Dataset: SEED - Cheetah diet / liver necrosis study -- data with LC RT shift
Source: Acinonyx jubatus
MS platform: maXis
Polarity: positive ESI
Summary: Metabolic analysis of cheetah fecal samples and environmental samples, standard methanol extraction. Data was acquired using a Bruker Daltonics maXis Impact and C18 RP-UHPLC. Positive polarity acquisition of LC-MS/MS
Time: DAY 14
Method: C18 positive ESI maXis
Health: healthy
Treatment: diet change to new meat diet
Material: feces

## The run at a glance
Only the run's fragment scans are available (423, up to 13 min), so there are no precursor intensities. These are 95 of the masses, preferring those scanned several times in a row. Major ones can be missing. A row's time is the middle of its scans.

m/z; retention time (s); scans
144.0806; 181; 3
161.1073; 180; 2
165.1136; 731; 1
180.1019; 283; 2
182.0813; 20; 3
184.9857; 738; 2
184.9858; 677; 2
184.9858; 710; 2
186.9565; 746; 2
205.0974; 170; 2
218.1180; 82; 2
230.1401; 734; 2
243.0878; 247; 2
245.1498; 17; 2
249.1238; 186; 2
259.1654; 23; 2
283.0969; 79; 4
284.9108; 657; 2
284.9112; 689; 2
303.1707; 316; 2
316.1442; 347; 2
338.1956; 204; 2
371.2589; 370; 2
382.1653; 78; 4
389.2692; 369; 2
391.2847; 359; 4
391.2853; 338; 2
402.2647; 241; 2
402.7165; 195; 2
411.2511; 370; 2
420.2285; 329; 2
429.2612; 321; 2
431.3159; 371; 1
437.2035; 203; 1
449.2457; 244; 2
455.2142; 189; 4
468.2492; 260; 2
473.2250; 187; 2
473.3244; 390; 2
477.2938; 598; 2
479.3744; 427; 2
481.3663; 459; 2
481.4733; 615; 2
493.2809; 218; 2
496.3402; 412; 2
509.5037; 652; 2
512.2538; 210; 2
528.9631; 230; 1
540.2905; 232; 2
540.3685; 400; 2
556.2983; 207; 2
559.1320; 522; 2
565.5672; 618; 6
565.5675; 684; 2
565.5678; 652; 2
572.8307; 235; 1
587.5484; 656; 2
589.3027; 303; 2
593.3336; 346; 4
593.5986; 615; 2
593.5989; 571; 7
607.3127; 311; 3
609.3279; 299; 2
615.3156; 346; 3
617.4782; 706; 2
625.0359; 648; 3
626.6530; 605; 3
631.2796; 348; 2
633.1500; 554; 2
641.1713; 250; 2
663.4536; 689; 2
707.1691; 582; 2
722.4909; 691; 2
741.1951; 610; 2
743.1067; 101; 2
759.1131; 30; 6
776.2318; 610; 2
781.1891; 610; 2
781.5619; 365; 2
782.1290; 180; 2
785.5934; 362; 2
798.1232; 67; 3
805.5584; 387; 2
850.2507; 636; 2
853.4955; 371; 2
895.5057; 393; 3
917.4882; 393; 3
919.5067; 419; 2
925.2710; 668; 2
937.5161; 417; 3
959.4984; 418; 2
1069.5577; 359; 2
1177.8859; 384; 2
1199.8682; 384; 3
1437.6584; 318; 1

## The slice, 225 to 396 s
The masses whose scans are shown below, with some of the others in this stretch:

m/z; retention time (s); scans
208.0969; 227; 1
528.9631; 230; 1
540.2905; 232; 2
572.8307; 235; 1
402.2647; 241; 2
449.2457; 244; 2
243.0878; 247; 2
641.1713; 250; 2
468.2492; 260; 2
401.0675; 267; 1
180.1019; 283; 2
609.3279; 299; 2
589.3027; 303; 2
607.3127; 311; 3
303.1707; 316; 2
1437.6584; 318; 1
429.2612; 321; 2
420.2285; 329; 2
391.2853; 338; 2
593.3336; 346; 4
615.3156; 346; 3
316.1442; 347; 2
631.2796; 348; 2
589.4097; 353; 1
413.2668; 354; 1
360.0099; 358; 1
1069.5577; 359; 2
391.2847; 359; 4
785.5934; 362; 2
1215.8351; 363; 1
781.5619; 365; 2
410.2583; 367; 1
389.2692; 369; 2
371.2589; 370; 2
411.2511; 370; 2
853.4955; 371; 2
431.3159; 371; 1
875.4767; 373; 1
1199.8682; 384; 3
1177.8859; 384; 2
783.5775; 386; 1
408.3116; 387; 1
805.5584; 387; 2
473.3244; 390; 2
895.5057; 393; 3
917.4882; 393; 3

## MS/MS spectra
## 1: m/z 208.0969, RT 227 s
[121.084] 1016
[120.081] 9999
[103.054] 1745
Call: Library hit: N-acetylphenylalanine; C11H13NO3; [M+H]+; CC(O)=NC(Cc1ccccc1)C(=O)O.
Peak formulas, by exact mass:
- 103.054 = C8H7+
- 120.081 = C8H10N+ phenylalanine immonium

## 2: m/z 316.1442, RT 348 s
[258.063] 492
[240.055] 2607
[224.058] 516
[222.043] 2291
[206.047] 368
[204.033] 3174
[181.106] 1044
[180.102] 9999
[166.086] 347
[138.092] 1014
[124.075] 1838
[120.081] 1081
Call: Likely calcium adduct ion: CaC13H26NO5+.

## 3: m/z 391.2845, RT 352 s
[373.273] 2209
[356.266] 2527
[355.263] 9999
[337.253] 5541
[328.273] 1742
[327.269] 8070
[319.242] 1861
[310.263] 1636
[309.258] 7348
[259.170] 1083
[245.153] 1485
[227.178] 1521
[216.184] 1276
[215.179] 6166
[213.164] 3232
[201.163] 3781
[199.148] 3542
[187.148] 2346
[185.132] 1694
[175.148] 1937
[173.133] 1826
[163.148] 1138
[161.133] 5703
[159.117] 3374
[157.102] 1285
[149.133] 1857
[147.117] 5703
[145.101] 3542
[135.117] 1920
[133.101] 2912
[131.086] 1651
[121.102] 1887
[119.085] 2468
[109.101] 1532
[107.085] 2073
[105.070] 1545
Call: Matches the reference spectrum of 12-Ketolithocholic acid. Formula C24H38O4, ion [M+H]+, structure C1(C(C)CCC(=O)O)CCC2C3CCC4CC(O)CCC4(C)C3CC(=O)C12C. Stereochemistry is not determined.
Peak formulas, by exact mass:
- 105.070 = C8H9+
- 107.085 = C8H11+
- 109.101 = C8H13+
- 119.085 = C9H11+
- 121.102 = C9H13+
- 131.086 = C10H11+
- 133.101 = C10H13+
- 135.117 = C10H15+
- 145.101 = C11H13+
- 147.117 = C11H15+
- 149.133 = C11H17+
- 157.102 = C12H13+
- 159.117 = C12H15+
- 161.133 = C12H17+
- 163.148 = C12H19+
- 173.133 = C13H17+
- 175.148 = C13H19+
- 185.132 = C14H17+
- 187.148 = C14H19+
- 199.148 = C15H19+
- 201.163 = C15H21+
- 213.164 = C16H21+
- 215.179 = C16H23+
- 245.153 = C16H21O2+
- 259.170 = C17H23O2+
- 309.258 = C23H33+
- 319.242 = C24H31+
- 327.269 = C23H35O+ loss of CH2O2 + H2O
- 337.253 = C24H33O+ loss of 3 H2O
- 355.263 = C24H35O2+ loss of 2 H2O
- 373.273 = C24H37O3+ loss of H2O

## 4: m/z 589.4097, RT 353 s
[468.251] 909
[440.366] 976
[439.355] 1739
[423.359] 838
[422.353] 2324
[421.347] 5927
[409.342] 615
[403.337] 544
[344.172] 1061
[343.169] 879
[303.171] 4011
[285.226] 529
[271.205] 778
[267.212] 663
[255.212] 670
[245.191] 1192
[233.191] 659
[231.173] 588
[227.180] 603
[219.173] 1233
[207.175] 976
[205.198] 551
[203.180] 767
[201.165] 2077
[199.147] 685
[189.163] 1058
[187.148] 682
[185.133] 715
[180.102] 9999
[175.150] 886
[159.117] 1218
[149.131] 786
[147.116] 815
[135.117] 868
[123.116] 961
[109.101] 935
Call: Ion formula C35H57O7+; adduct and structure open. This scan alone may not settle the call.

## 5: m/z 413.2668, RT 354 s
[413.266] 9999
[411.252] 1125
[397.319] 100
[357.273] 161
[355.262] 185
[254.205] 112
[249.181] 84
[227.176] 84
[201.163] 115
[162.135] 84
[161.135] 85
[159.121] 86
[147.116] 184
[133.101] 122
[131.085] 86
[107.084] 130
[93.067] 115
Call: Appears at about the same time as scan 3, and together they fit one molecule, C24H38O4, as [M+H]+ there and [M+Na]+ here. So this ion is probably C24H38NaO4+.

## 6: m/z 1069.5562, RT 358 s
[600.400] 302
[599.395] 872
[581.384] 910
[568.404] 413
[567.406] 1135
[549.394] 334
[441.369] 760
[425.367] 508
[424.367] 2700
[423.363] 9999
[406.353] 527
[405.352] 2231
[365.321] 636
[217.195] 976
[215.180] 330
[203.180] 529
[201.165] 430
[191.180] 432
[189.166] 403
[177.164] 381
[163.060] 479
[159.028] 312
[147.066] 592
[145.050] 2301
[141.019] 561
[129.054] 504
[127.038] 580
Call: [M+H]+ of C54H84O21; probably Soyasaponin bg, CC1=C(O)C(=O)CC(OC2CC(C)(C)CC3C4=CCC5C6(C)CCC(OC7OC(C(=O)O)C(O)C(O)C7OC7OC(CO)C(O)C(O)C7OC7OC(C)C(O)C(O)C7O)C(C)(CO)C6CCC5(C)C4(C)CCC23C)O1 or a near isomer.
Peak formulas, by exact mass:
- 129.054 = C6H9O3+
- 141.019 = C6H5O4+
- 145.050 = C6H9O4+
- 163.060 = C6H11O5+
- 191.180 = C14H23+
- 203.180 = C15H23+
- 217.195 = C16H25+
- 365.321 = C27H41+
- 405.352 = C30H45+
- 423.363 = C30H47O+
- 599.395 = C36H55O7+

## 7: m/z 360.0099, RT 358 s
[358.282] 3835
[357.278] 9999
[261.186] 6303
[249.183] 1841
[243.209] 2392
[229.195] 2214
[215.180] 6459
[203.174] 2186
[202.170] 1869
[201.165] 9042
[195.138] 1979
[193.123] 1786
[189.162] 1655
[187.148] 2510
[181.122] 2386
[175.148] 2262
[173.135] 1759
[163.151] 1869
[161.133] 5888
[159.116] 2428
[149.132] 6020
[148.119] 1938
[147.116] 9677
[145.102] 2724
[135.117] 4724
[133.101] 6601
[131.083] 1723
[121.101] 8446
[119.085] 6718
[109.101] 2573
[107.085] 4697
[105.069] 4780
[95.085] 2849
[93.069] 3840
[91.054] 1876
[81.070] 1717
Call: By mass alone: 149.132 C11H17+, 147.116 C11H15+, 135.117 C10H15+, 121.101 C9H13+, 119.085 C9H11+, 109.101 C8H13+, 105.069 C8H9+, 93.069 C7H9+, 91.054 C7H7+, 81.070 C6H9+. Often a marker: 91.054 (benzyl or tropylium); isomers are possible.

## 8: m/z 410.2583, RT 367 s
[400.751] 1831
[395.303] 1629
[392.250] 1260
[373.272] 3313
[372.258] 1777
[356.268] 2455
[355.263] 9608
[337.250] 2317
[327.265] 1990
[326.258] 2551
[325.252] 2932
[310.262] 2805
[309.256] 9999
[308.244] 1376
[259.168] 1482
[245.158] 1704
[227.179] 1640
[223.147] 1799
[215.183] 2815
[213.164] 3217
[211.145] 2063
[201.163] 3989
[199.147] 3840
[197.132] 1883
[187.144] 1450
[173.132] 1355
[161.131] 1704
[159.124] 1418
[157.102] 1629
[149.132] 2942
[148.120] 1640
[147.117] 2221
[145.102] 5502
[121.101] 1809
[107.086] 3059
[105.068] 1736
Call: By mass alone: 159.124 C6H15N4O+, 149.132 C11H17+, 147.117 C11H15+, 145.102 C11H13+, 121.101 C9H13+.

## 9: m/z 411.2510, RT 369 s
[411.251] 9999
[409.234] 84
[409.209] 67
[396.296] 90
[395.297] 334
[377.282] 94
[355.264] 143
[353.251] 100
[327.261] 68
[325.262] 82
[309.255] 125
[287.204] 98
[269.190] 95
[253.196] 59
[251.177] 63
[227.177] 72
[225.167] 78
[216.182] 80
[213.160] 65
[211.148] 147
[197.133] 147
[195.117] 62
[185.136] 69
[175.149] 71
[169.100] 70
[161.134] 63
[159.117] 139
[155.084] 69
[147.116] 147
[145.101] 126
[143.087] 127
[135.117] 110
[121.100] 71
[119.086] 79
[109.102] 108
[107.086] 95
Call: Best ion formula, uncertain: C24H36NaO4+.

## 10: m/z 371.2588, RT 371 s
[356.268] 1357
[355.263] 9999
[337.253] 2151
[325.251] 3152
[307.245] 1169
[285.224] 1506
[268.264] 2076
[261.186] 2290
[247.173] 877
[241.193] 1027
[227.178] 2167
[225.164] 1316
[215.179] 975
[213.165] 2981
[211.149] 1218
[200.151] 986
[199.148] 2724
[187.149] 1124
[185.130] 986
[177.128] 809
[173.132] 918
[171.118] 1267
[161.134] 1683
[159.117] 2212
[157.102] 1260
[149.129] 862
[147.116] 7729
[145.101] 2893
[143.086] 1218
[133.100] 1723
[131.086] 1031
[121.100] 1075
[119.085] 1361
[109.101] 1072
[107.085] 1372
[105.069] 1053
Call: Ion formula C24H35O3+; adduct and structure open.
Chance of each structure:
- 3,12-Diketocholanic acid, CC(CCC(=O)O)C1CCC2C3CCC4CC(=O)CCC4(C)C3CC(=O)C12C as [M+H-H2O]+: 40%
- CC(CCC(=O)O)C1CCC2C3CCC4CC(O)CCC4(C)C3CC(=O)OC12C as [M+H-2H2O]+: 11%
- 3-Dehydrocholic acid, CC(CCC(=O)O)C1CCC2C3C(O)CC4CC(=O)CCC4(C)C3CC(O)C12C as [M+H-2H2O]+: 4%
- 3,7-Diketocholanic acid, CC(CCC(=O)O)C1CCC2C3C(=O)CC4CC(=O)CCC4(C)C3CCC12C as [M+H-H2O]+: 4%
- none of these: 41%
Peak formulas, by exact mass:
- 107.085 = C8H11+
- 109.101 = C8H13+
- 119.085 = C9H11+
- 121.100 = C9H13+
- 131.086 = C10H11+
- 133.100 = C10H13+
- 143.086 = C11H11+
- 145.101 = C11H13+
- 147.116 = C11H15+
- 157.102 = C12H13+
- 159.117 = C12H15+
- 171.118 = C13H15+
- 173.132 = C13H17+
- 177.128 = C12H17O+
- 199.148 = C15H19+
- 211.149 = C16H19+
- 215.179 = C16H23+
- 225.164 = C17H21+
- 261.186 = C17H25O2+

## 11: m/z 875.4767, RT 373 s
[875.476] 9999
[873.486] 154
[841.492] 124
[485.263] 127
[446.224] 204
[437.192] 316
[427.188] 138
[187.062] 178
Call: Ion formula C45H72NaO15+; adduct and structure open. Another ion of the same compound would help confirm this.

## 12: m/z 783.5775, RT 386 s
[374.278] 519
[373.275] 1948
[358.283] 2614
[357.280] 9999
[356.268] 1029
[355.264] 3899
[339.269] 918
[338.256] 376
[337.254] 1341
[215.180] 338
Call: Tentatively CC(CCC(=O)O)C1CCC2C3C(O)CC4CC(OC(=O)CCC(C)C5CCC6C7C(O)CC8CC(O)CCC8(C)C7CC(O)C56C)CCC4(C)C3CCC12C or a related isomer (C48H78O8, [M+H]+).
Chance of each structure for C48H78O8 [M+H]+:
- CC(CCC(=O)O)C1CCC2C3C(O)CC4CC(OC(=O)CCC(C)C5CCC6C7C(O)CC8CC(O)CCC8(C)C7CC(O)C56C)CCC4(C)C3CCC12C: 38%
- CC(CCC(=O)OC1CCC2(C)C(C1)CC(O)C1C2CC(O)C2(C)C(C(C)CCC(=O)O)CCC12)C1CCC2C3CCC4CC(O)CCC4(C)C3CC(O)C12C: 10%
- CC(CCC(=O)OC1CCC2(C)C(C1)CC(O)C1C2CC(O)C2(C)C(C(C)CCC(=O)O)CCC12)C1CCC2C3C(O)CC4CC(O)CCC4(C)C3CCC12C: 7%
- none of these: 45%
Peak formulas, by exact mass:
- 337.254 = C24H33O+
- 339.269 = C24H35O+
- 355.264 = C24H35O2+
- 357.280 = C24H37O2+
- 373.275 = C24H37O3+

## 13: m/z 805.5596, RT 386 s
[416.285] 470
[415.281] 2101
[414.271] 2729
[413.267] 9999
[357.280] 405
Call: Elutes with scan 12, and together they fit one molecule, C48H78O8, as [M+H]+ there and [M+Na]+ here. Tentatively CC(CCC(=O)O)C1CCC2C3C(O)CC4CC(OC(=O)CCC(C)C5CCC6C7C(O)CC8CC(O)CCC8(C)C7CC(O)C56C)CCC4(C)C3CCC12C or a related isomer (C48H78O8, [M+Na]+). Another ion of the same compound would help confirm this.
Peak formulas, by exact mass:
- 413.267 = C24H38NaO4+
- 415.281 = C24H40NaO4+

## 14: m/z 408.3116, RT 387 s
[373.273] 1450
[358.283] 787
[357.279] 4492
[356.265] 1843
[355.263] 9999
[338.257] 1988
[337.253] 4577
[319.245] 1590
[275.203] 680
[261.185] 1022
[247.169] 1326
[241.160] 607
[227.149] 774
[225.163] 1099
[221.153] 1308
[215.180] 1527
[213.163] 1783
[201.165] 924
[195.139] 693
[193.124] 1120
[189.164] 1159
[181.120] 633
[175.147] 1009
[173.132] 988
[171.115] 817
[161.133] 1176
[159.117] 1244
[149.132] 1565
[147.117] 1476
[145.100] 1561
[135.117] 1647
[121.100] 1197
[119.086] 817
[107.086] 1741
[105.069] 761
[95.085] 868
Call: Tentatively 7alpha-hydroxy-3-oxo-5beta-cholan-24-oate, CC(CCC(=O)O)C1CCC2C3C(O)CC4CC(=O)CCC4(C)C3CCC12C or a related isomer (C24H38O4, [M+NH4]+). Class: Steroids and steroid derivatives.
Chance of each structure for C24H38O4 [M+NH4]+:
- 7alpha-hydroxy-3-oxo-5beta-cholan-24-oate, CC(CCC(=O)O)C1CCC2C3C(O)CC4CC(=O)CCC4(C)C3CCC12C: 40%
- 12alpha-hydroxy-3-oxo-5beta-cholan-24-oate, CC(CCC(=O)O)C1CCC2C3CCC4CC(=O)CCC4(C)C3CC(O)C12C: 24%
- 3beta-Hydroxy-11-oxo-5beta-cholan-24-oic Acid, CC(CCC(=O)O)C1CCC2C3CCC4CC(O)CCC4(C)C3C(=O)CC12C: 6%
- CC(CCC(=O)O)C1CCC2C3CC(=O)C4CC(O)CCC4(C)C3CCC12C: 5%
- none of these: 25%
Peak formulas, by exact mass:
- 95.085 = C7H11+
- 105.069 = C8H9+
- 107.086 = C8H11+
- 119.086 = C9H11+
- 135.117 = C10H15+
- 147.117 = C11H15+
- 149.132 = C11H17+
- 159.117 = C12H15+
- 161.133 = C12H17+
- 173.132 = C13H17+
- 189.164 = C14H21+
- 195.139 = C12H19O2+
- 215.180 = C16H23+
- 247.169 = C16H23O2+
- 261.185 = C17H25O2+
- 337.253 = C24H33O+
- 355.263 = C24H35O2+ loss of 2 H2O + NH3
- 373.273 = C24H37O3+ loss of H2O + NH3

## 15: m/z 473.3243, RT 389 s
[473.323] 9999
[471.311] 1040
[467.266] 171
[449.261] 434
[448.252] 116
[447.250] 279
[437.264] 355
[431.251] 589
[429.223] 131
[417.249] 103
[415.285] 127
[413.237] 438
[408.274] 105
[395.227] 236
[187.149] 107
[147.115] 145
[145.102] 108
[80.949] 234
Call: C27H46NaO5+; most likely C27H46O5 as [M+Na]+. No structure assigned.

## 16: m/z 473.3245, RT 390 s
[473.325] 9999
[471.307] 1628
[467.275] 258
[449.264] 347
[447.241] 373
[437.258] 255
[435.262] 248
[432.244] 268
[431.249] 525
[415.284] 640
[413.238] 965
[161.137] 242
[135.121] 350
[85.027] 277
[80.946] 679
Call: Best ion formula, uncertain: C27H46NaO5+.

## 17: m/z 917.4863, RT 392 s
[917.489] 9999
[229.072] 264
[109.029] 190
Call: Best ion formula, uncertain: C47H74NaO16+. This scan alone may not settle the call.

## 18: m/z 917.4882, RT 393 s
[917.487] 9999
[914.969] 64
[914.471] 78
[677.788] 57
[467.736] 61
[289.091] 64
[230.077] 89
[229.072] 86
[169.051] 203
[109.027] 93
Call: Best ion formula, uncertain: C47H74NaO16+. This scan alone may not settle the call.

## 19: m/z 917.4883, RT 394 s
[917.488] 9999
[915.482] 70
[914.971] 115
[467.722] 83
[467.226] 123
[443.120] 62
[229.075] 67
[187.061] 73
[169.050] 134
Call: Best ion formula, uncertain: C47H74NaO16+. This scan alone may not settle the call.
Peak formulas, by exact mass:
- 169.050 = C8H9O4+
- 187.061 = C8H11O5+
- 443.120 = C19H23O12+
- 467.226 = C22H36NaO9+

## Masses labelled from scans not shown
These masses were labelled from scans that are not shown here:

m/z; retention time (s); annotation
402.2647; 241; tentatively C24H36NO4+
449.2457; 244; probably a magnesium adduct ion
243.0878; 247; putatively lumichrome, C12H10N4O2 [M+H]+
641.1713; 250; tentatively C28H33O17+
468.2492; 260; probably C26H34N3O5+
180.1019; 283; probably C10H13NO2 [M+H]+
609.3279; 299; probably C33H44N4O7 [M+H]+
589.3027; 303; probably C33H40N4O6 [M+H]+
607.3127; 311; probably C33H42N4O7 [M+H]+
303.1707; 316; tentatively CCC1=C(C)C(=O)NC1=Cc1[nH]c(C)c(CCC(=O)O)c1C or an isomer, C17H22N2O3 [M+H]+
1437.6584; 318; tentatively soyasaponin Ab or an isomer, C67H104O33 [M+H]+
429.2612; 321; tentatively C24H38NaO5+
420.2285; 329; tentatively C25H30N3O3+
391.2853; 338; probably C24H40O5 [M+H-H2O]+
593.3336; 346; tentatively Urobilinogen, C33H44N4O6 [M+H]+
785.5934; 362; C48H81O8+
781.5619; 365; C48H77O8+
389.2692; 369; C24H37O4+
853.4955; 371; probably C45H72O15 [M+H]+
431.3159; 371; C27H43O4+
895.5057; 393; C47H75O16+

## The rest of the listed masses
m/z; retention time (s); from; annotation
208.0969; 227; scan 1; putatively N-acetylphenylalanine, C11H13NO3 [M+H]+
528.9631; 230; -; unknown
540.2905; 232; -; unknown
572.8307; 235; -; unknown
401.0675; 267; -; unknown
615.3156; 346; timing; probably [M+Na]+ of the molecule that gives 593.3336 (tentatively Urobilinogen)
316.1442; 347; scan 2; probably a calcium adduct ion
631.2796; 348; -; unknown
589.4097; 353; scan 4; probably C35H57O7+
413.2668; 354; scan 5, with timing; probably [M+Na]+ of the molecule that gives 391.2847 (putatively 12-Ketolithocholic acid)
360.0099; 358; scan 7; unknown
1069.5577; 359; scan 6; likely Soyasaponin bg or an isomer, C54H84O21 [M+H]+
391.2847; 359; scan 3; putatively 12-Ketolithocholic acid, C24H38O4 [M+H]+
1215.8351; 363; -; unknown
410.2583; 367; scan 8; unknown
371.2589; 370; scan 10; C24H35O3+
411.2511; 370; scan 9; tentatively C24H36NaO4+
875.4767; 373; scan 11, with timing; probably [M+Na]+ of the molecule that gives 853.4955 (C45H72O15)
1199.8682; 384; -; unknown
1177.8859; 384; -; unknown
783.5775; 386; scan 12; tentatively CC(CCC(=O)O)C1CCC2C3C(O)CC4CC(OC(=O)CCC(C)C5CCC6C7C(O)CC8CC(O)CCC8(C)C7CC(O)C56C)CCC4(C)C3CCC12C or an isomer, C48H78O8 [M+H]+
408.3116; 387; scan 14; tentatively 7alpha-hydroxy-3-oxo-5beta-cholan-24-oate or an isomer, C24H38O4 [M+NH4]+
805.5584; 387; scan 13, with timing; probably [M+Na]+ of the molecule that gives 783.5775 (C48H78O8)
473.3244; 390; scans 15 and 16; probably C27H46O5 [M+Na]+
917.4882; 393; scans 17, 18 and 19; tentatively C47H74NaO16+

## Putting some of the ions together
- At 346 s, 2 masses probably come from one molecule, tentatively Urobilinogen (C33H44N4O6): 593.3336 [M+H]+ and 615.3156 [M+Na]+.
- At 359 s, 2 masses probably come from one molecule, putatively 12-Ketolithocholic acid (C24H38O4): 391.2847 [M+H]+ and 413.2668 [M+Na]+.
- At 371 s, 2 masses probably come from one molecule, C45H72O15: 853.4955 [M+H]+ and 875.4767 [M+Na]+.
- At 386 s, 2 masses probably come from one molecule, tentatively CC(CCC(=O)O)C1CCC2C3C(O)CC4CC(OC(=O)CCC(C)C5CCC6C7C(O)CC8CC(O)CCC8(C)C7CC(O)C56C)CCC4(C)C3CCC12C or an isomer (C48H78O8): 783.5775 [M+H]+ and 805.5584 [M+Na]+.